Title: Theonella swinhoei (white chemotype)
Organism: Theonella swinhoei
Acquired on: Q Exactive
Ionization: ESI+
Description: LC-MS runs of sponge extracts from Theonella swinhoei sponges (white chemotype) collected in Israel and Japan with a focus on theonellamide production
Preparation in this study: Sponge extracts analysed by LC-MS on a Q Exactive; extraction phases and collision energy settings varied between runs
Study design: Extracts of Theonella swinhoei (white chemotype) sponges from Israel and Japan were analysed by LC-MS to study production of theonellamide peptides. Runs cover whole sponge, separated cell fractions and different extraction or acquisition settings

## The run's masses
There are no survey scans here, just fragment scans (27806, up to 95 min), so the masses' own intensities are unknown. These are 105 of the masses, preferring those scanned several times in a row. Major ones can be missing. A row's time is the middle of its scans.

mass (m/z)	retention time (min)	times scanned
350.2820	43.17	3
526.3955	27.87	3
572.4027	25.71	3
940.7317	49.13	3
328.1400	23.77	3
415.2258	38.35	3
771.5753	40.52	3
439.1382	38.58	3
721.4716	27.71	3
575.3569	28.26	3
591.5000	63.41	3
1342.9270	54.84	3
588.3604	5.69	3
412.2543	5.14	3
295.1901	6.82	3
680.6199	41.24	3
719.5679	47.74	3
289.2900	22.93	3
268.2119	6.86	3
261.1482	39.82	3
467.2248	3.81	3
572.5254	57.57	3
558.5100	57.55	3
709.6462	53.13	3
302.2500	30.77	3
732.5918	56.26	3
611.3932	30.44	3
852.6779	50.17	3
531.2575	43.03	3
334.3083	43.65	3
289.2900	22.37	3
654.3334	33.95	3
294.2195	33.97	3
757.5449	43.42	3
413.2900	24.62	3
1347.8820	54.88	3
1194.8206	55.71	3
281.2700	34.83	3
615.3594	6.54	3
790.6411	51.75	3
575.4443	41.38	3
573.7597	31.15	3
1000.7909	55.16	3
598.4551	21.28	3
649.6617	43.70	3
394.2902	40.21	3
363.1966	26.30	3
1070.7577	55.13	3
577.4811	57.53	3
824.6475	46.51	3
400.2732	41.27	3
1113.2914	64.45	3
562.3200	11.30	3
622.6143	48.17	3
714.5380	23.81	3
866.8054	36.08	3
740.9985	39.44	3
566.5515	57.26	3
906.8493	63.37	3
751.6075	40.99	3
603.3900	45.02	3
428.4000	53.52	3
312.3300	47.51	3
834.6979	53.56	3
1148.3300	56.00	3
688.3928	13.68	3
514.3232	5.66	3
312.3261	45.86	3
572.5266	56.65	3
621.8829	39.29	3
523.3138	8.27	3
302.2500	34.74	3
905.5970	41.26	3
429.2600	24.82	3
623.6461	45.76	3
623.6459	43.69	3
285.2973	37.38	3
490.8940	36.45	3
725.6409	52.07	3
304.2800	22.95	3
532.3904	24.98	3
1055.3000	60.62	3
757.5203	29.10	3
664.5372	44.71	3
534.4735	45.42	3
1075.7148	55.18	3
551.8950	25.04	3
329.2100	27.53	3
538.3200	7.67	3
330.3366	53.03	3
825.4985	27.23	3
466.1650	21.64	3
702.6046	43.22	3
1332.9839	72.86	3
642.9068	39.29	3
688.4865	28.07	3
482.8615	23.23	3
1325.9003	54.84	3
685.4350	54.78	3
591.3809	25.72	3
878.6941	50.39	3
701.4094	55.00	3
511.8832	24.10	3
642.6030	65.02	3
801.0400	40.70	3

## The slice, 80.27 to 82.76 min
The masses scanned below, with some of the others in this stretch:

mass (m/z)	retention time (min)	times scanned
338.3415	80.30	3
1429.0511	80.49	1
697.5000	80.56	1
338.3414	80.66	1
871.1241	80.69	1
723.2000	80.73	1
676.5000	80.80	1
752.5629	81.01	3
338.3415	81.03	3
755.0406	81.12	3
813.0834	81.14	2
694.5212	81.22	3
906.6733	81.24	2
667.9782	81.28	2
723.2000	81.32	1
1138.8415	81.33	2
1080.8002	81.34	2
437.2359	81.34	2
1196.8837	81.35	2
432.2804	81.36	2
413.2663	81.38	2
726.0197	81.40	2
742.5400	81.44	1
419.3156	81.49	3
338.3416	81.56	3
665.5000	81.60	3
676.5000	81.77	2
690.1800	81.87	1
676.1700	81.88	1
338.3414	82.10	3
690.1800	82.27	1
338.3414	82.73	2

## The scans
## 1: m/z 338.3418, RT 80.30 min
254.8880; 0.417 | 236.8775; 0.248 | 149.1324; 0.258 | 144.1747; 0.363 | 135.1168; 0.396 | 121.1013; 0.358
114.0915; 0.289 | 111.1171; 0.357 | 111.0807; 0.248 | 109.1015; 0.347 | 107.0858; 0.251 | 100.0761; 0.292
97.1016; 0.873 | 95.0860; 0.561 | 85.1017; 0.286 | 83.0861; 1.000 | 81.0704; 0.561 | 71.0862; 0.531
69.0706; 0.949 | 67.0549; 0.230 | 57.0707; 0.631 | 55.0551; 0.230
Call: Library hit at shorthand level: FA 22:1 amide | C22H43NO | [M+H]+. Class: fatty acid amide.
Fragment ions:
  m/z 55.0551 C4H7+
  m/z 57.0707 C4H9+
  m/z 67.0549 C5H7+
  m/z 69.0706 C5H9+
  m/z 71.0862 C5H11+
  m/z 81.0704 C6H9+
  m/z 83.0861 C6H11+
  m/z 85.1017 C6H13+
  m/z 95.0860 C7H11+
  m/z 97.1016 C7H13+
  m/z 100.0761 C5H10NO+
  m/z 107.0858 C8H11+
  m/z 109.1015 C8H13+
  m/z 111.0807 C7H11O+
  m/z 111.1171 C8H15+
  m/z 114.0915 C6H12NO+
  m/z 121.1013 C9H13+
  m/z 135.1168 C10H15+
  m/z 149.1324 C11H17+

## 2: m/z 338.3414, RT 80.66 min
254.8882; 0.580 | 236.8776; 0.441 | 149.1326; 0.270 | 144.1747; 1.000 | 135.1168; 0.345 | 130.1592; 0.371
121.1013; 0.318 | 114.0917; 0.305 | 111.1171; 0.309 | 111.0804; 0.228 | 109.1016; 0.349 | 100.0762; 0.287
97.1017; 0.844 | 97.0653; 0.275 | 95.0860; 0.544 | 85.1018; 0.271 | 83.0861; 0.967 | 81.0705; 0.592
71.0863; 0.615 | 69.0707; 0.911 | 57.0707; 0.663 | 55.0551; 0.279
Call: Formula C22H43NO ([M+H]+), rings plus double bonds: 2. No structure assigned.
Fragment ions:
  m/z 55.0551 C4H7+
  m/z 57.0707 C4H9+
  m/z 69.0707 C5H9+
  m/z 71.0863 C5H11+
  m/z 81.0705 C6H9+
  m/z 83.0861 C6H11+
  m/z 85.1018 C6H13+
  m/z 95.0860 C7H11+
  m/z 97.0653 C6H9O+
  m/z 97.1017 C7H13+
  m/z 100.0762 C5H10NO+
  m/z 109.1016 C8H13+
  m/z 111.0804 C7H11O+
  m/z 111.1171 C8H15+
  m/z 114.0917 C6H12NO+
  m/z 121.1013 C9H13+
  m/z 130.1592 C8H20N+
  m/z 135.1168 C10H15+
  m/z 144.1747 C9H22N+
  m/z 149.1326 C11H17+

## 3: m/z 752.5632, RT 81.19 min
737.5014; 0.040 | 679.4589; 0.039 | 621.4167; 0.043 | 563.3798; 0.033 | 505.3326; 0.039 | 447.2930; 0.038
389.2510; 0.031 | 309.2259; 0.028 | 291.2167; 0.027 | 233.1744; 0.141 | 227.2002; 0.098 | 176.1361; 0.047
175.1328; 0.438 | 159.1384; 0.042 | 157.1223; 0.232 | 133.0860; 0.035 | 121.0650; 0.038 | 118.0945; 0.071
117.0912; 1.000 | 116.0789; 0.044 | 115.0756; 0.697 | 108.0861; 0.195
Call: Low-mass fragments fit 117.0912 C6H13O2+, 115.0756 C6H11O2+.

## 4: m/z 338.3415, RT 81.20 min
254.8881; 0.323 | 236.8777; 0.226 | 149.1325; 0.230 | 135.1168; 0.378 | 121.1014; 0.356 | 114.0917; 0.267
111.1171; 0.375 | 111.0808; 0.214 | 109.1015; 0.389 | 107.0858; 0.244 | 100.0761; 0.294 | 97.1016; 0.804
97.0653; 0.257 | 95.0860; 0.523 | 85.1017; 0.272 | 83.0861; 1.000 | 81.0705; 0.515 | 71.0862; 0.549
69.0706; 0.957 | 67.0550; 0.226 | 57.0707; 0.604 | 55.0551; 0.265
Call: C22H43NO, seen as [M+H]+: FA 22:1 amide. Compound class: fatty acid amide.
Fragment ions:
  m/z 55.0551 C4H7+
  m/z 57.0707 C4H9+
  m/z 67.0550 C5H7+
  m/z 69.0706 C5H9+
  m/z 71.0862 C5H11+
  m/z 81.0705 C6H9+
  m/z 83.0861 C6H11+
  m/z 85.1017 C6H13+
  m/z 95.0860 C7H11+
  m/z 97.0653 C6H9O+
  m/z 97.1016 C7H13+
  m/z 100.0761 C5H10NO+
  m/z 107.0858 C8H11+
  m/z 109.1015 C8H13+
  m/z 111.0808 C7H11O+
  m/z 111.1171 C8H15+
  m/z 114.0917 C6H12NO+
  m/z 121.1014 C9H13+
  m/z 135.1168 C10H15+
  m/z 149.1325 C11H17+

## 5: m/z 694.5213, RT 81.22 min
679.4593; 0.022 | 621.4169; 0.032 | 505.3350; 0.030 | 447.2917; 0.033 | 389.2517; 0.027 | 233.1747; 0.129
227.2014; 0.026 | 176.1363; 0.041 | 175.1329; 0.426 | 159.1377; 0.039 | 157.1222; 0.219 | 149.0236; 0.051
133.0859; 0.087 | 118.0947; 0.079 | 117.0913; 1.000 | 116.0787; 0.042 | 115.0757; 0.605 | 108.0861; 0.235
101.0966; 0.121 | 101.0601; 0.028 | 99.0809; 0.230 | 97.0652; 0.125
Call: Low-mass fragments fit 117.0913 C6H13O2+, 115.0757 C6H11O2+, 101.0966 C6H13O+, 99.0809 C6H11O+, 97.0652 C6H9O+.

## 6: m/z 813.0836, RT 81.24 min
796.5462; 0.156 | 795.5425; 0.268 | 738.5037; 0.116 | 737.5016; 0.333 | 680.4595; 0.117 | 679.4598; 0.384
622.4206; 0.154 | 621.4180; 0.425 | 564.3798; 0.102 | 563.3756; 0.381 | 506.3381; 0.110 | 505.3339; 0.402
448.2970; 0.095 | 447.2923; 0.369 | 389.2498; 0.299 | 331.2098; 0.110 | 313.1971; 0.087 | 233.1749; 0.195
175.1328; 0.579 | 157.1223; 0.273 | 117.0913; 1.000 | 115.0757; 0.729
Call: Low-mass fragments fit 117.0913 C6H13O2+, 115.0757 C6H11O2+.

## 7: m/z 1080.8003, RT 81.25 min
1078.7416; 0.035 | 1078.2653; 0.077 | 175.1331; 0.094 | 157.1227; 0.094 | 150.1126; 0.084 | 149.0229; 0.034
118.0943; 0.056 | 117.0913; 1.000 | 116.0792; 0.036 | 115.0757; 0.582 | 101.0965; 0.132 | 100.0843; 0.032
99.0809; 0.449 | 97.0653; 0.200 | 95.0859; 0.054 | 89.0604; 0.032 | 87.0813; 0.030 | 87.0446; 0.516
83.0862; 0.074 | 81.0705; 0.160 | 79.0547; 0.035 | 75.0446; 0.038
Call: Low-mass fragments fit 157.1227 C9H17O2+, 150.1126 C6H16NO3+, 117.0913 C6H13O2+, 115.0757 C6H11O2+, 101.0965 C6H13O+, 99.0809 C6H11O+, 97.0653 C6H9O+, 95.0859 C7H11+, 87.0446 C4H7O2+, 83.0862 C6H11+, 81.0705 C6H9+.

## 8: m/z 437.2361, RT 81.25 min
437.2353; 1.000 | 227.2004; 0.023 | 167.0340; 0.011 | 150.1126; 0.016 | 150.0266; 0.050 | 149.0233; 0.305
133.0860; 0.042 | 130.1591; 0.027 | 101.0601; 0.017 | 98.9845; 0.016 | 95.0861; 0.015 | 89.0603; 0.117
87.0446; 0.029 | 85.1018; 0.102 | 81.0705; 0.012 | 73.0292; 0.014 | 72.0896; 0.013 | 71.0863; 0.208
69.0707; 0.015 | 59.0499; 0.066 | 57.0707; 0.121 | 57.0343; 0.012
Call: Low-mass fragments fit 150.1126 C6H16NO3+, 130.1591 C8H20N+, 101.0601 C5H9O2+, 89.0603 C4H9O2+, 87.0446 C4H7O2+, 85.1018 C6H13+, 71.0863 C5H11+, 59.0499 C3H7O+, 57.0707 C4H9+.

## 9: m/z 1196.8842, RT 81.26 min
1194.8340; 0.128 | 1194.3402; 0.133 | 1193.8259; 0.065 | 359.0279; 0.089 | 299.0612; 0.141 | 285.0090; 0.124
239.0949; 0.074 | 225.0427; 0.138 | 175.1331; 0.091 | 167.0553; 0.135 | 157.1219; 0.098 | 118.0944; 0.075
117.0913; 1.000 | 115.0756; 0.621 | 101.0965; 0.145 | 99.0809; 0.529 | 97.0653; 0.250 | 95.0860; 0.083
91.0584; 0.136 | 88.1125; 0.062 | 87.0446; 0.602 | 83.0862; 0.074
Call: Low-mass fragments fit 117.0913 C6H13O2+, 115.0756 C6H11O2+, 101.0965 C6H13O+, 99.0809 C6H11O+, 97.0653 C6H9O+, 95.0860 C7H11+, 88.1125 C5H14N+, 87.0446 C4H7O2+, 83.0862 C6H11+.

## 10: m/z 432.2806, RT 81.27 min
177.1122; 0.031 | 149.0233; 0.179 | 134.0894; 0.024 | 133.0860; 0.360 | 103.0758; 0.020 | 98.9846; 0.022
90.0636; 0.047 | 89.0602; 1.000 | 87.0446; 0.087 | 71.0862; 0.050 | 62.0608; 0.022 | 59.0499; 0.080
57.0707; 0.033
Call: Low-mass fragments fit 89.0602 C4H9O2+, 87.0446 C4H7O2+, 71.0862 C5H11+, 59.0499 C3H7O+.

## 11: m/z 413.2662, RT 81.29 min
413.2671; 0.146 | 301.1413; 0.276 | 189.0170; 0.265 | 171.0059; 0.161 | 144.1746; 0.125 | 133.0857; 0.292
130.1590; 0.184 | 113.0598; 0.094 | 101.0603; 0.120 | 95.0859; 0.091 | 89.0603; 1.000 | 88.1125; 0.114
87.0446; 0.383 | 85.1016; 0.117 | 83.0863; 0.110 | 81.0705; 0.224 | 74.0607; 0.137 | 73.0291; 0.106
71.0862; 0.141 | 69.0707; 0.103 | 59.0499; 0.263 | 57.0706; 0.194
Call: Low-mass fragments fit 130.1590 C8H20N+, 101.0603 C5H9O2+, 95.0859 C7H11+, 89.0603 C4H9O2+, 88.1125 C5H14N+, 87.0446 C4H7O2+, 85.1016 C6H13+, 83.0863 C6H11+, 81.0705 C6H9+, 74.0607 C3H8NO+, 73.0291 C3H5O2+, 71.0862 C5H11+, 69.0707 C5H9+, 59.0499 C3H7O+, 57.0706 C4H9+.

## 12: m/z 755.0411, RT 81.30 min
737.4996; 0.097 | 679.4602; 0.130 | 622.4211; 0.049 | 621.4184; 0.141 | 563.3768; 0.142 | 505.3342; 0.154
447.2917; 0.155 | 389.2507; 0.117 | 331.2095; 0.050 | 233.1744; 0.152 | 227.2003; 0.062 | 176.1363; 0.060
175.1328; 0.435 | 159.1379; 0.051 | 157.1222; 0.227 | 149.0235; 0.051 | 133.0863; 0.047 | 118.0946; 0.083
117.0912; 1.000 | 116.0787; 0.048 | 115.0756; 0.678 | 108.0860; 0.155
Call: Low-mass fragments fit 117.0912 C6H13O2+, 115.0756 C6H11O2+.

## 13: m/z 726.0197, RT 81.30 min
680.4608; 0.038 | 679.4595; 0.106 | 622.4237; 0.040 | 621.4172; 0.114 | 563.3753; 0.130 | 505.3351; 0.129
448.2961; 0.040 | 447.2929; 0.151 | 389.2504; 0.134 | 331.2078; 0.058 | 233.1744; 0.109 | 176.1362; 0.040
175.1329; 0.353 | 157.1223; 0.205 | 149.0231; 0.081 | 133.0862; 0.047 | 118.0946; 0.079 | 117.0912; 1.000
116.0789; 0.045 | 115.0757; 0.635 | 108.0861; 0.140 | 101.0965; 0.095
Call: Low-mass fragments fit 117.0912 C6H13O2+, 115.0757 C6H11O2+, 101.0965 C6H13O+.

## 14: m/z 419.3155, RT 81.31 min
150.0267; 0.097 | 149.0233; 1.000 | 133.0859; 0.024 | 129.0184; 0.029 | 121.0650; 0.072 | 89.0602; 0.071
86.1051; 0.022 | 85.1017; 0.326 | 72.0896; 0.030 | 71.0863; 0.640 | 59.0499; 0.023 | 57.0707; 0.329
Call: Low-mass fragments fit 121.0650 C8H9O+, 89.0602 C4H9O2+, 85.1017 C6H13+, 71.0863 C5H11+, 57.0707 C4H9+.

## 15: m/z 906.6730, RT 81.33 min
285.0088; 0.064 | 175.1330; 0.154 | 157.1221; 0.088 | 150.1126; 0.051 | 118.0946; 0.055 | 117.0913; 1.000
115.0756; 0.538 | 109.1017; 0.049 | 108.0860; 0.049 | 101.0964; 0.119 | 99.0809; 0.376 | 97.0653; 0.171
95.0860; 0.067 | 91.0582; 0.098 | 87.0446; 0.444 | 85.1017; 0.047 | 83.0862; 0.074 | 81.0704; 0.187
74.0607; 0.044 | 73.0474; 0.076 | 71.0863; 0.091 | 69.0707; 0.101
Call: Low-mass fragments fit 150.1126 C6H16NO3+, 117.0913 C6H13O2+, 115.0756 C6H11O2+, 101.0964 C6H13O+, 99.0809 C6H11O+, 97.0653 C6H9O+, 95.0860 C7H11+, 87.0446 C4H7O2+, 83.0862 C6H11+, 81.0704 C6H9+, 71.0863 C5H11+, 69.0707 C5H9+.

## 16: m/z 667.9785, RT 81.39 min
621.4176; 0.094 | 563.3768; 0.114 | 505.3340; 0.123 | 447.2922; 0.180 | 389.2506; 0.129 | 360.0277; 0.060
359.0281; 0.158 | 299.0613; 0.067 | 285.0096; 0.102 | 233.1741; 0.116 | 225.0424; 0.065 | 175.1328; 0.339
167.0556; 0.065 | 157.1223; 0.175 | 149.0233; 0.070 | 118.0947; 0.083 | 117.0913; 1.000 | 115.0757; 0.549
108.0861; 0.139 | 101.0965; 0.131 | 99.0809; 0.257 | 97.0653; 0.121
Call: Low-mass fragments fit 117.0913 C6H13O2+, 115.0757 C6H11O2+, 101.0965 C6H13O+, 99.0809 C6H11O+, 97.0653 C6H9O+.

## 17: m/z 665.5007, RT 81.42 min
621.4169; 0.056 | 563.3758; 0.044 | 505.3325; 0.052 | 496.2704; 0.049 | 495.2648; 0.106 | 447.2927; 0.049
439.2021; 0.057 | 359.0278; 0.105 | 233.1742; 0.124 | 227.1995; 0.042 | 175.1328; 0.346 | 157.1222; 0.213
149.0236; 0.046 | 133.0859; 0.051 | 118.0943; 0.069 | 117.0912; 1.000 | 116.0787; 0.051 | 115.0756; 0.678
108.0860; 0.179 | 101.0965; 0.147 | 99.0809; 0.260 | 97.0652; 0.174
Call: Low-mass fragments fit 117.0912 C6H13O2+, 115.0756 C6H11O2+, 101.0965 C6H13O+, 99.0809 C6H11O+, 97.0652 C6H9O+.

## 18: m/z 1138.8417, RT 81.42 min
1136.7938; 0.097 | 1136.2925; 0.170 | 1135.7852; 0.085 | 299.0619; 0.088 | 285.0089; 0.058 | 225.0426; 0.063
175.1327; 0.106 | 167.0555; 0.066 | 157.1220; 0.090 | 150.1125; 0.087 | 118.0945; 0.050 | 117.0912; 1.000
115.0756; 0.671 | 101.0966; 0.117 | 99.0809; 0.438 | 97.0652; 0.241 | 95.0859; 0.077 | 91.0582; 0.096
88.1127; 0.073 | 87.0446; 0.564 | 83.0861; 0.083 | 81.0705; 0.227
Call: Low-mass fragments fit 150.1125 C6H16NO3+, 117.0912 C6H13O2+, 115.0756 C6H11O2+, 101.0966 C6H13O+, 99.0809 C6H11O+, 97.0652 C6H9O+, 95.0859 C7H11+, 88.1127 C5H14N+, 87.0446 C4H7O2+, 83.0861 C6H11+, 81.0705 C6H9+.

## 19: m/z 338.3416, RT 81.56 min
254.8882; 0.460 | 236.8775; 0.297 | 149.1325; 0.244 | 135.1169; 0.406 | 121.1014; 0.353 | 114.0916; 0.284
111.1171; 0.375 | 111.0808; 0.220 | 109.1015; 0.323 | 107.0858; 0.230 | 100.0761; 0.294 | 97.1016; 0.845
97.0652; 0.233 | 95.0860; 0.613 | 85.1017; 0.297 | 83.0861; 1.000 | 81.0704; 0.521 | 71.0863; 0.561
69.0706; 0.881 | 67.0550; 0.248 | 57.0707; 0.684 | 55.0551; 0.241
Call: Lipid FA 22:1 amide (C22H43NO, [M+H]+), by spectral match. (fatty acid amide).
Fragment ions:
  m/z 55.0551 C4H7+
  m/z 57.0707 C4H9+
  m/z 67.0550 C5H7+
  m/z 69.0706 C5H9+
  m/z 71.0863 C5H11+
  m/z 81.0704 C6H9+
  m/z 83.0861 C6H11+
  m/z 85.1017 C6H13+
  m/z 95.0860 C7H11+
  m/z 97.0652 C6H9O+
  m/z 97.1016 C7H13+
  m/z 100.0761 C5H10NO+
  m/z 107.0858 C8H11+
  m/z 109.1015 C8H13+
  m/z 111.0808 C7H11O+
  m/z 111.1171 C8H15+
  m/z 114.0916 C6H12NO+
  m/z 121.1014 C9H13+
  m/z 135.1169 C10H15+
  m/z 149.1325 C11H17+

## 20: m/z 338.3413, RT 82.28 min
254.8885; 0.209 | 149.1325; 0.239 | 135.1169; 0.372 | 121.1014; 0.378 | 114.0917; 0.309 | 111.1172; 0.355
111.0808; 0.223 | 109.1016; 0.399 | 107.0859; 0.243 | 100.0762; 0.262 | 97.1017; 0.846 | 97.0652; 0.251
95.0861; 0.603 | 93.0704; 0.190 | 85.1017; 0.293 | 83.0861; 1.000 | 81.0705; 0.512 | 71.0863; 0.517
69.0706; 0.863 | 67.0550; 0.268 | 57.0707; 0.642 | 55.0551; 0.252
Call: Lipid FA 22:1 amide (C22H43NO, [M+H]+), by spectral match. Compound class: fatty acid amide.
Fragment ions:
  m/z 55.0551 C4H7+
  m/z 57.0707 C4H9+
  m/z 67.0550 C5H7+
  m/z 69.0706 C5H9+
  m/z 71.0863 C5H11+
  m/z 81.0705 C6H9+
  m/z 83.0861 C6H11+
  m/z 85.1017 C6H13+
  m/z 93.0704 C7H9+
  m/z 95.0861 C7H11+
  m/z 97.0652 C6H9O+
  m/z 97.1017 C7H13+
  m/z 100.0762 C5H10NO+
  m/z 107.0859 C8H11+
  m/z 109.1016 C8H13+
  m/z 111.0808 C7H11O+
  m/z 111.1172 C8H15+
  m/z 114.0917 C6H12NO+
  m/z 121.1014 C9H13+
  m/z 135.1169 C10H15+
  m/z 149.1325 C11H17+

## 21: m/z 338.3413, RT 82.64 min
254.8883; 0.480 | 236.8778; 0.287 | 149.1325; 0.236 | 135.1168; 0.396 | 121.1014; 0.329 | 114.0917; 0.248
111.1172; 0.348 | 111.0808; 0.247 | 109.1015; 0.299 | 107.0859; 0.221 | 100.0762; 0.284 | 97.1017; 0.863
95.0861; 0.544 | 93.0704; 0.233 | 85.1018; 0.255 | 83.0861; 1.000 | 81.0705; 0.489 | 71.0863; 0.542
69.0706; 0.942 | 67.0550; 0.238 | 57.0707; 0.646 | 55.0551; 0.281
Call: Lipid FA 22:1 amide (C22H43NO, [M+H]+), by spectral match. Belongs to fatty acid amide.
Fragment ions:
  m/z 55.0551 C4H7+
  m/z 57.0707 C4H9+
  m/z 67.0550 C5H7+
  m/z 69.0706 C5H9+
  m/z 71.0863 C5H11+
  m/z 81.0705 C6H9+
  m/z 83.0861 C6H11+
  m/z 85.1018 C6H13+
  m/z 93.0704 C7H9+
  m/z 95.0861 C7H11+
  m/z 97.1017 C7H13+
  m/z 100.0762 C5H10NO+
  m/z 107.0859 C8H11+
  m/z 109.1015 C8H13+
  m/z 111.0808 C7H11O+
  m/z 111.1172 C8H15+
  m/z 114.0917 C6H12NO+
  m/z 121.1014 C9H13+
  m/z 135.1168 C10H15+
  m/z 149.1325 C11H17+

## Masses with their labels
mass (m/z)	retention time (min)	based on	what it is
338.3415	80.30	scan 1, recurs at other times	putatively FA 22:1 amide, C22H43NO [M+H]+, usually a lab contaminant (perhaps background, or a peak's tail)
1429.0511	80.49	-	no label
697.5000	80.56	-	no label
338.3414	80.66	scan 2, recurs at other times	probably C22H43NO [M+H]+ (perhaps background, or a peak's tail)
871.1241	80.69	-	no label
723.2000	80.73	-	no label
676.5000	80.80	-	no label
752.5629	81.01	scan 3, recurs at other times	no label (perhaps background, or a peak's tail)
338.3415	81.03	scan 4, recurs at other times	putatively FA 22:1 amide, C22H43NO [M+H]+, usually a lab contaminant (perhaps background, or a peak's tail)
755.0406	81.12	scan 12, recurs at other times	no label (perhaps background, or a peak's tail)
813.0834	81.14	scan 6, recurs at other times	no label (perhaps background, or a peak's tail)
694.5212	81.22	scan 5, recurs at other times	no label (perhaps background, or a peak's tail)
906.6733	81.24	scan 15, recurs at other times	no label (perhaps background, or a peak's tail)
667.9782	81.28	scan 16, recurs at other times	no label (perhaps background, or a peak's tail)
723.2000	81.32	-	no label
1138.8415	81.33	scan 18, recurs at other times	no label (perhaps background, or a peak's tail)
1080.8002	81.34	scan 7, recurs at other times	no label (perhaps background, or a peak's tail)
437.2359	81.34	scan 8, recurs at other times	no label (perhaps background, or a peak's tail)
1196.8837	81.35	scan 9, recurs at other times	no label (perhaps background, or a peak's tail)
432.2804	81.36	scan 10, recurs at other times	no label (perhaps background, or a peak's tail)
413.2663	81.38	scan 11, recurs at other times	no label (perhaps background, or a peak's tail)
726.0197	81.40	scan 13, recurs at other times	no label (perhaps background, or a peak's tail)
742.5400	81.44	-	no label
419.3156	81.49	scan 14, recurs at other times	no label (perhaps background, or a peak's tail)
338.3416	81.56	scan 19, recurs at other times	putatively FA 22:1 amide, C22H43NO [M+H]+, usually a lab contaminant (perhaps background, or a peak's tail)
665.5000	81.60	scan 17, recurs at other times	no label (perhaps background, or a peak's tail)
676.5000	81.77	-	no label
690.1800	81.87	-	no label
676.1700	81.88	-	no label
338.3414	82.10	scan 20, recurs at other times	putatively FA 22:1 amide, C22H43NO [M+H]+, usually a lab contaminant (perhaps background, or a peak's tail)
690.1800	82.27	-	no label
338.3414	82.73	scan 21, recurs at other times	putatively FA 22:1 amide, C22H43NO [M+H]+, usually a lab contaminant (perhaps background, or a peak's tail)